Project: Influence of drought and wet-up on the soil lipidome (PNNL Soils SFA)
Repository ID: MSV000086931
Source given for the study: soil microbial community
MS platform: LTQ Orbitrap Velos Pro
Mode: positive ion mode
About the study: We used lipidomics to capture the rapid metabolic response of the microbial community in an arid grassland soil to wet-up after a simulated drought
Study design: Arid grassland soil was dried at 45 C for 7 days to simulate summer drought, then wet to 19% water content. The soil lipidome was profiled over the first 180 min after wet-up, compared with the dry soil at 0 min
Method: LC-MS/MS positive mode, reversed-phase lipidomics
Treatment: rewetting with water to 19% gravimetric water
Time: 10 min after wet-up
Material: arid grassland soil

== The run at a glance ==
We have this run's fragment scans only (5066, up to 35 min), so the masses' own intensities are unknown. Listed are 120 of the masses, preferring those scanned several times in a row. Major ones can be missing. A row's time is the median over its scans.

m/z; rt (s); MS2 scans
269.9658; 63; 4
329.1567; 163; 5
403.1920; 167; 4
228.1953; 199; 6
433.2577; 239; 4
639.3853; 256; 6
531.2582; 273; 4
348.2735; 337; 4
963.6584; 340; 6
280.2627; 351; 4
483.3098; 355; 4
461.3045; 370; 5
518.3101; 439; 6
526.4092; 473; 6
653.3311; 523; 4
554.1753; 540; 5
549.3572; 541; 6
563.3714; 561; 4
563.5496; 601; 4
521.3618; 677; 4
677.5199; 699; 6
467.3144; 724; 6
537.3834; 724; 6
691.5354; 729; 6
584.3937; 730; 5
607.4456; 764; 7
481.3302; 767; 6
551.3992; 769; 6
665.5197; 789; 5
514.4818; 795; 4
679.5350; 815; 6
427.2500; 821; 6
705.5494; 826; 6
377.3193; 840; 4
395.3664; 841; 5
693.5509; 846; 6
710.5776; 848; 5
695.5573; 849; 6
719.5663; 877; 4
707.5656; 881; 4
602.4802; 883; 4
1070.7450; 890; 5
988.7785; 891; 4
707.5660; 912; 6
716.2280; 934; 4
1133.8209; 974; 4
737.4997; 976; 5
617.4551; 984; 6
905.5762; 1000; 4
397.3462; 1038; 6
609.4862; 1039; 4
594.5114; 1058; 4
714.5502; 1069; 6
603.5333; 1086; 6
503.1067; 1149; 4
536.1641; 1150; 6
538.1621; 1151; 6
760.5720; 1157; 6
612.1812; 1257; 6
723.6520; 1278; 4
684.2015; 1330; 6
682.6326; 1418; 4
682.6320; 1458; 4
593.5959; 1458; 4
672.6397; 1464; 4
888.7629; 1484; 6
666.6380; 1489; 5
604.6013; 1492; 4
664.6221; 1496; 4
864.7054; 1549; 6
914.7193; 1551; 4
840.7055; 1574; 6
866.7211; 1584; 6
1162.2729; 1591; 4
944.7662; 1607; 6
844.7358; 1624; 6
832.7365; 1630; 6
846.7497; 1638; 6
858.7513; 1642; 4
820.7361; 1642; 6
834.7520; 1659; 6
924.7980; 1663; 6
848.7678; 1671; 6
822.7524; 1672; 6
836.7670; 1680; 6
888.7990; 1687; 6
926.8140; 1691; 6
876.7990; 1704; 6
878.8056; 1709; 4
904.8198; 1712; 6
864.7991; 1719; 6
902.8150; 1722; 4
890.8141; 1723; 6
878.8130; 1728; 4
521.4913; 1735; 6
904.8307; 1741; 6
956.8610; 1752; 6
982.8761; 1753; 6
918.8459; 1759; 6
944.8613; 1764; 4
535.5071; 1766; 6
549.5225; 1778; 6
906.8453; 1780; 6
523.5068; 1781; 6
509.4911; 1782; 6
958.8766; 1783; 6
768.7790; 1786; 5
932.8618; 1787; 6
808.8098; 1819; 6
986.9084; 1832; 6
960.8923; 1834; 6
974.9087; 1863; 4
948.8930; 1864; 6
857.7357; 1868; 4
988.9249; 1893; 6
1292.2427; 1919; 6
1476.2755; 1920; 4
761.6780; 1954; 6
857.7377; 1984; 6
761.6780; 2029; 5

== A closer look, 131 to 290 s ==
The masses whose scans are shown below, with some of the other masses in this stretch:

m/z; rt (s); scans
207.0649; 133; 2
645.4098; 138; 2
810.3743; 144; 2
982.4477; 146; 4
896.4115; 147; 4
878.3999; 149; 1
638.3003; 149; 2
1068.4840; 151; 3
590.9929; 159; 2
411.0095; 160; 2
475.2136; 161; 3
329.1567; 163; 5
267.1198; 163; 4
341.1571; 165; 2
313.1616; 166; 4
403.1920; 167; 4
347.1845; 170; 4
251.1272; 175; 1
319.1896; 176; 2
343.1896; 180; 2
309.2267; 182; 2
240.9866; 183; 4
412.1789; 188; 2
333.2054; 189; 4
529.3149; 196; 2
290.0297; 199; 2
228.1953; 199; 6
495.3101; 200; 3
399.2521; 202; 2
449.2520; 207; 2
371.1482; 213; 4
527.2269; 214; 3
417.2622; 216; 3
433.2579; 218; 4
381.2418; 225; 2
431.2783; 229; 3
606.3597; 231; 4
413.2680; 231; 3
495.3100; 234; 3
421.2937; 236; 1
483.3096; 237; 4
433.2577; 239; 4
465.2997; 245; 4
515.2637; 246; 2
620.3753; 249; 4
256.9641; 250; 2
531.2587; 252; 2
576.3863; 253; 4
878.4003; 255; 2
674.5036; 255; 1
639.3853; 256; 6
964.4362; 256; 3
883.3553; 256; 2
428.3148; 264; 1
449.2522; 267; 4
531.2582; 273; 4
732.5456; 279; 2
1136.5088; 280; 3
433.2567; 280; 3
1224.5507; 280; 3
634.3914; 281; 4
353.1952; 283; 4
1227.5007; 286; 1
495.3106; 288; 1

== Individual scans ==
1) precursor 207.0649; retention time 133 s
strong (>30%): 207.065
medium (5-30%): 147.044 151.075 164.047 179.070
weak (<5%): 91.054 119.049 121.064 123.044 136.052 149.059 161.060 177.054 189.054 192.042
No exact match. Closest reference: 1-acetyl-2,4-dimethoxybenzene, COc1ccc(C(C)=O)c(OC)c1 ([M+H-H2O]+ 163.0754), shifted by +43.9898 (+CO2). That gives C11H11O4+. The link is tentative.
Annotated peaks:
91.054 = C7H7+ (loss of C4H4O4)
119.049 = C8H7O+ (loss of C3H4O3)
121.064 = C8H9O+ (loss of C3H2O3)
123.044 = C7H7O2+ (loss of C4H4O2)
147.044 = C9H7O2+ (loss of C2H4O2)
149.059 = C9H9O2+ (loss of C2H2O2)
151.075 = C9H11O2+ (loss of C2O2)
161.060 = C10H9O2+ (loss of CH2O2)
164.047 = C9H8O3+•
177.054 = C10H9O3+ (loss of CH2O)
179.070 = C10H11O3+ (loss of CO)
189.054 = C11H9O3+ (loss of H2O)
192.042 = C10H8O4+•
207.065 = C11H11O4+ (precursor)

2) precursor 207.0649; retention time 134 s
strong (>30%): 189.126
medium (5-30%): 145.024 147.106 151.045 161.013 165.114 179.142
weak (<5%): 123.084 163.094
Composition C11H11O4+; not identified further. A better scan would help confirm this. Some main peaks are unassigned, so the spectrum may be mixed.

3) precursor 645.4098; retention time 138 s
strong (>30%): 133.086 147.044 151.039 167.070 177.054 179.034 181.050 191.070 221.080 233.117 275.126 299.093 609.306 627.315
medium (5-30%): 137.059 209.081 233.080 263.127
By mass alone: 133.086 C6H13O3+. Commonly read as 133.086 (polyethylene glycol unit), though other structures fit.

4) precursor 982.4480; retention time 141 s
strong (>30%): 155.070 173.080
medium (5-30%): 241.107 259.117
Ion C44H72NO23+, likely [M+NH4]+ of C44H68O23; structure open. Estimated probability 0.87.
Possible structures for C44H68O23 [M+NH4]+ (probability):
CC(O)CC(=O)OC(C)CC(=O)OC(C)CC(=O)OC(C)CC(=O)OC(C)CC(=O)OC(C)CC(=O)OC(C)CC(=O)OC(C)CC(=O)OC(C)CC(=O)OC(C)CC(=O)OC(C)CC(=O)O (in silico) (0.20)
none of these (0.80)
Annotated peaks:
155.070 = C8H11O3+
173.080 = C8H13O4+
241.107 = C12H17O5+
259.117 = C12H19O6+

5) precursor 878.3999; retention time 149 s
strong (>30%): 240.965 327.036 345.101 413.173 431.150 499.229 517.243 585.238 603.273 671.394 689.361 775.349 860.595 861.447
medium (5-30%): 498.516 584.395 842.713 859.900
Best ion formula, uncertain: C40H64NO20+. Another ion of the same compound would help confirm this. Estimated probability 0.83.
Annotated peaks:
327.036 = C16H9NO7+•
345.101 = C11H21O12+
413.173 = C27H25O4+
431.150 = C29H21NO3+•
517.243 = C28H37O9+
584.395 = C35H54NO6+
585.238 = C24H41O16+
689.361 = C33H55NO14+•

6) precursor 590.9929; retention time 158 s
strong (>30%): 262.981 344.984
Likely inorganic or metal-containing ion. Estimated probability 0.80.

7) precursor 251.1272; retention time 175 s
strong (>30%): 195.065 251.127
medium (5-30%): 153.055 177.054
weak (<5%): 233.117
Composition C14H19O4+; not identified further. Estimated probability 1.00.
Annotated peaks:
153.055 = C8H9O3+ (loss of C6H10O)
177.054 = C10H9O3+ (loss of C4H10O)
195.065 = C10H11O4+ (loss of C4H8)
233.117 = C14H17O3+ (loss of H2O)
251.127 = C14H19O4+ (precursor)

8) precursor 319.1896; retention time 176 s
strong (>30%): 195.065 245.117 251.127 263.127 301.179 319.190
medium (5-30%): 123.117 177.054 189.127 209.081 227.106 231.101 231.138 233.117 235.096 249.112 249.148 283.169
Composition C19H27O4+; not identified further. Estimated probability 1.00.
Annotated peaks:
123.117 = C9H15+ (loss of C10H12O4)
177.054 = C10H9O3+ (loss of C9H18O)
189.127 = C13H17O+ (loss of C6H10O3)
195.065 = C10H11O4+ (loss of C9H16)
209.081 = C11H13O4+ (loss of C8H14)
231.101 = C14H15O3+ (loss of C5H12O)
231.138 = C15H19O2+ (loss of C4H8O2)
233.117 = C14H17O3+ (loss of C5H10O)
235.096 = C13H15O4+ (loss of C6H12)
245.117 = C15H17O3+ (loss of C4H10O)
249.112 = C14H17O4+ (loss of C5H10)
249.148 = C15H21O3+ (loss of C4H6O)
251.127 = C14H19O4+ (loss of C5H8)
263.127 = C15H19O4+ (loss of C4H8)
283.169 = C19H23O2+ (loss of 2 H2O)
301.179 = C19H25O3+ (loss of H2O)
319.190 = C19H27O4+ (precursor)

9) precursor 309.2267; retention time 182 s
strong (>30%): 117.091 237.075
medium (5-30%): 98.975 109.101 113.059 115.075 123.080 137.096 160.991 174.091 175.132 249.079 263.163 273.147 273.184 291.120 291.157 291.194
By mass alone: 117.091 C6H13O2+, 109.101 C8H13+.

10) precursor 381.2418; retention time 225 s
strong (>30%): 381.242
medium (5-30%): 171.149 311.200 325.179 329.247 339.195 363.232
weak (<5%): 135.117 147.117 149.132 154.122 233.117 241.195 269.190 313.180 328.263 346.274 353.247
Composition C25H33O3+; not identified further. Estimated probability 0.94.
Annotated peaks:
135.117 = C10H15+
147.117 = C11H15+
149.132 = C11H17+
233.117 = C14H17O3+ (loss of C11H16)
241.195 = C18H25+ (loss of C7H8O3)
269.190 = C19H25O+ (loss of C6H8O2)
311.200 = C21H27O2+ (loss of C4H6O)
313.180 = C20H25O3+ (loss of C5H8)
325.179 = C21H25O3+ (loss of C4H8)
339.195 = C22H27O3+ (loss of C3H6)
353.247 = C24H33O2+ (loss of CO)
363.232 = C25H31O2+ (loss of H2O)
381.242 = C25H33O3+ (precursor)

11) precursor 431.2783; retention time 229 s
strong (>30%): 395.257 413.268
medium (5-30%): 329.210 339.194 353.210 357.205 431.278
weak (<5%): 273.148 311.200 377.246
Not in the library, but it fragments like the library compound (CC1CC2OC3(OC2C(C)(C)O)C1C1(C)CCC24CC25CCC(O)C(C)(C)C5CC=C4C1(C)C3O) offset by -56.0626 = -C4H8. Ion C26H39O5+, neutral C26H38O5. The scaffold is a hypothesis.
Annotated peaks:
377.246 = C26H33O2+ (loss of 3 H2O)
395.257 = C26H35O3+ (loss of 2 H2O)
413.268 = C26H37O4+ (loss of H2O)
431.278 = C26H39O5+ (precursor)

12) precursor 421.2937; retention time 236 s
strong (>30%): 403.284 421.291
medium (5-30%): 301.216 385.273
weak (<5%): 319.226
Composition C25H41O5+; not identified further. Estimated probability 0.97.
Annotated peaks:
301.216 = C20H29O2+ (loss of C5H12O3)
319.226 = C20H31O3+ (loss of C5H10O2)
385.273 = C25H37O3+ (loss of 2 H2O)
403.284 = C25H39O4+ (loss of H2O)
421.291 = C25H41O5+ (precursor)

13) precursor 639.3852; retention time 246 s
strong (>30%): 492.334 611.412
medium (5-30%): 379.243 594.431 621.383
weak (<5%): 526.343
Best ion formula, uncertain: C34H51N6O6+. A better scan would help confirm this. Estimated probability 0.81.
Annotated peaks:
379.243 = C18H31N6O3+

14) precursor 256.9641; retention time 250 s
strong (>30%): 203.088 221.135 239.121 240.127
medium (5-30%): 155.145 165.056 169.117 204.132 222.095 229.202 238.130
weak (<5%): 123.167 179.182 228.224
Likely inorganic or metal-containing ion. A better scan would help confirm this. Estimated probability 0.78.

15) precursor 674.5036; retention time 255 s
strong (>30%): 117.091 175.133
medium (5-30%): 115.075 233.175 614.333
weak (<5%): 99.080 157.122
Likely PPG (11), CC(O)COC(C)COC(C)COC(C)COC(C)COC(C)COC(C)COC(C)COC(C)COC(C)COC(C)CO (C33H68O12, [M+NH4]+). Estimated probability 0.71. Class: Organooxygen compounds.
Possible structures for C33H68O12 [M+NH4]+ (probability):
PPG (11), CC(O)COC(C)COC(C)COC(C)COC(C)COC(C)COC(C)COC(C)COC(C)COC(C)COC(C)CO (0.71)
none of these (0.29)
Annotated peaks:
99.080 = C6H11O+
115.075 = C6H11O2+
117.091 = C6H13O2+
157.122 = C9H17O2+
175.133 = C9H19O3+
233.175 = C12H25O4+

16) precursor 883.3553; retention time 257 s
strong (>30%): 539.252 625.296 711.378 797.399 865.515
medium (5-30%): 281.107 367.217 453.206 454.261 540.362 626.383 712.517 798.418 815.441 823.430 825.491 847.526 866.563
Best ion formula, uncertain: C40H60NaO20+. A better scan would help confirm this.

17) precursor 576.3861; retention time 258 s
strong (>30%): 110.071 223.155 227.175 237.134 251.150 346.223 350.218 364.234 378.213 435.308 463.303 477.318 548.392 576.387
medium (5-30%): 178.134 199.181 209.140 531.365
Ion C29H50N7O5+, likely [M+H]+ of C29H49N7O5; structure open. Estimated probability 0.88. Class: Carboxylic acids and derivatives.
Annotated peaks:
110.071 = C5H8N3+
178.134 = C10H16N3+
199.181 = C11H23N2O+
209.140 = C10H17N4O+
223.155 = C11H19N4O+
227.175 = C12H23N2O2+
237.134 = C11H17N4O2+
251.150 = C12H19N4O2+
346.223 = C18H28N5O2+
350.218 = C17H28N5O3+
364.234 = C18H30N5O3+
378.213 = C18H28N5O4+ (loss of C11H22N2O)
463.303 = C23H39N6O4+ (loss of C6H11NO)
531.365 = C28H47N6O4+ (loss of CH3NO)
548.392 = C28H50N7O4+ (loss of CO)
576.387 = C29H50N7O5+ (precursor)

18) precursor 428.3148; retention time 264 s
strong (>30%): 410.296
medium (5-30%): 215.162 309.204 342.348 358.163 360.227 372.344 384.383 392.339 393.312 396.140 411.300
Best ion formula, uncertain: C27H42NO3+. A better scan would help confirm this. Some main peaks are unassigned, so the spectrum may be mixed.

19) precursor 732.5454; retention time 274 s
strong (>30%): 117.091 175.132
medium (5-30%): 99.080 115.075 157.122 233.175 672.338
Likely PPG (12), CC(O)COC(C)COC(C)COC(C)COC(C)COC(C)COC(C)COC(C)COC(C)COC(C)COC(C)COC(C)CO (C36H74O13, [M+NH4]+). Estimated probability 0.89. Class: Organooxygen compounds.
Possible structures for C36H74O13 [M+NH4]+ (probability):
PPG (12), CC(O)COC(C)COC(C)COC(C)COC(C)COC(C)COC(C)COC(C)COC(C)COC(C)COC(C)COC(C)CO (0.89)
none of these (0.11)
Annotated peaks:
99.080 = C6H11O+
115.075 = C6H11O2+
117.091 = C6H13O2+
157.122 = C9H17O2+
175.132 = C9H19O3+
233.175 = C12H25O4+

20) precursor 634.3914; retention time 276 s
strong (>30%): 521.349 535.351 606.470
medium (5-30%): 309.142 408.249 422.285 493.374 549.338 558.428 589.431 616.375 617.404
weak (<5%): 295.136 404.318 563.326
Best ion formula, uncertain: C31H52N7O7+. A better scan would help confirm this.

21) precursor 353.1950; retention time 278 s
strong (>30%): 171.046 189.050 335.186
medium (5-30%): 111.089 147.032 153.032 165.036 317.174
Ion C19H29O6+, likely [M+H]+ of C19H28O6; structure open. A better scan would help confirm this. Estimated probability 0.91.
Annotated peaks:
317.174 = C19H25O4+ (loss of 2 H2O)
335.186 = C19H27O5+ (loss of H2O)

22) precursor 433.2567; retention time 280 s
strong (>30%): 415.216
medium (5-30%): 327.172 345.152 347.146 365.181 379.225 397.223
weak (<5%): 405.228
Composition C25H37O6+; not identified further. A better scan would help confirm this. Some main peaks are unassigned, so the spectrum may be mixed.

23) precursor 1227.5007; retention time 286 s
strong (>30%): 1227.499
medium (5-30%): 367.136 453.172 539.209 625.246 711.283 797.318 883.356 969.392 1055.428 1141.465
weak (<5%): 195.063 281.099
Best ion formula, uncertain: C56H84NaO28+. Another ion of the same compound would help confirm this. Estimated probability 0.68.
Annotated peaks:
195.063 = C8H12NaO4+
281.099 = C12H18NaO6+
367.136 = C16H24NaO8+
453.172 = C20H30NaO10+
1227.499 = C56H84NaO28+ (precursor)

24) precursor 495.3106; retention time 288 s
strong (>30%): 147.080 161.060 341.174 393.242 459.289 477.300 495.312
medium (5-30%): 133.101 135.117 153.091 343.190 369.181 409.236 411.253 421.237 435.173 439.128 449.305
Losses from the precursor: H2O to 477.300, 2 H2O to 459.289, CH2O2 to 449.305. Ranked ion formulas (unconfirmed): C31H43O5+, score 0.77. If C31H43O5+: assigned ions: 477.300 C31H41O4+, 459.289 C31H39O3+, 449.305 C30H41O3+, 421.237 C27H33O4+, 411.253 C26H35O4+, 409.236 C26H33O4+, 393.242 C26H33O3+, 343.190 C21H27O4+, 341.174 C21H25O4+, 161.060 C10H9O2+, 153.091 C9H13O2+, 147.080 C10H11O+, 135.117 C10H15+, 133.101 C10H13+.

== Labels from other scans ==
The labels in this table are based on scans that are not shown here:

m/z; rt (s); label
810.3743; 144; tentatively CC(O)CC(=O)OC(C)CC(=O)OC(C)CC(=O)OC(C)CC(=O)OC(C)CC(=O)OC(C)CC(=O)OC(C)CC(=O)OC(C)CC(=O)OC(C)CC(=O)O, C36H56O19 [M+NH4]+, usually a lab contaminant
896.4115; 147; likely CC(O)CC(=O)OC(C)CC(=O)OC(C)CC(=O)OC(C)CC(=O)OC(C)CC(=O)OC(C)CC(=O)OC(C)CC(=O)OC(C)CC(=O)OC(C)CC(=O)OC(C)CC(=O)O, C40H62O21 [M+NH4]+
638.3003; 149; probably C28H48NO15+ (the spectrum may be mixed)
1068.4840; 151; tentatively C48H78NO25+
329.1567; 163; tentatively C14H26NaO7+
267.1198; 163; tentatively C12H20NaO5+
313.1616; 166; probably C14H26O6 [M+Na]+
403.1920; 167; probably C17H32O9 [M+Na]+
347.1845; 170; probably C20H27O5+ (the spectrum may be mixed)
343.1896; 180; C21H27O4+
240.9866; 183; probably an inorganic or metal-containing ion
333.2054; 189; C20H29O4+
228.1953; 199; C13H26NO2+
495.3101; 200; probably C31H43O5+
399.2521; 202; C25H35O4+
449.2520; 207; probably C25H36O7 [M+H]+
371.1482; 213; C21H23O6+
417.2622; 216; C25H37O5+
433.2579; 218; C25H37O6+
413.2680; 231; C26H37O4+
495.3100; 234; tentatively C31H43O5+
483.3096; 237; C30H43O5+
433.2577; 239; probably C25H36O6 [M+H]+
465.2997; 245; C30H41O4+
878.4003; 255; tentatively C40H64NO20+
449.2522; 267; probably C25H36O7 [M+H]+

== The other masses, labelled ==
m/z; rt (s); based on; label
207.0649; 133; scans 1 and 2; C11H11O4+
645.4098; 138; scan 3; unlabelled
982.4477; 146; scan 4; probably C44H68O23 [M+NH4]+
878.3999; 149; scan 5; tentatively C40H64NO20+
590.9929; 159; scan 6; probably an inorganic or metal-containing ion
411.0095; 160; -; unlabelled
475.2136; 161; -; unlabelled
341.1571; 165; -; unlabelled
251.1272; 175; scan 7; C14H19O4+
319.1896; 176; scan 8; C19H27O4+
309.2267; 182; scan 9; unlabelled
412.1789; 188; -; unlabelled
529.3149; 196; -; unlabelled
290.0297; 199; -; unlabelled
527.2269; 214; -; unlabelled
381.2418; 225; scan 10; C25H33O3+
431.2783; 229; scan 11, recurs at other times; C26H39O5+ (perhaps background, or a peak's tail)
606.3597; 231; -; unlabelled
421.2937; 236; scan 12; C25H41O5+
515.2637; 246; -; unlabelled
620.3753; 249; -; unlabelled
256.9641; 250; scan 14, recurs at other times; probably an inorganic or metal-containing ion (perhaps background, or a peak's tail)
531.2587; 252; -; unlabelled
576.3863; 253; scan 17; probably C29H49N7O5 [M+H]+
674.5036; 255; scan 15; likely PPG (11), C33H68O12 [M+NH4]+, usually a lab contaminant
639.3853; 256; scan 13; tentatively C34H51N6O6+
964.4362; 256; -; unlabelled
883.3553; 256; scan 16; tentatively C40H60NaO20+
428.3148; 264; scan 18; tentatively C27H42NO3+ (the spectrum may be mixed)
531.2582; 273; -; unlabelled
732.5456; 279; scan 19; likely PPG (12), C36H74O13 [M+NH4]+, usually a lab contaminant
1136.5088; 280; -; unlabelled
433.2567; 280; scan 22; probably C25H37O6+ (the spectrum may be mixed)
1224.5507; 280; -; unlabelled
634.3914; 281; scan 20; tentatively C31H52N7O7+
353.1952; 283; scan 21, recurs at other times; probably C19H28O6 [M+H]+ (perhaps background, or a peak's tail)
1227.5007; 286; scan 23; tentatively C56H84NaO28+
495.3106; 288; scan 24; unlabelled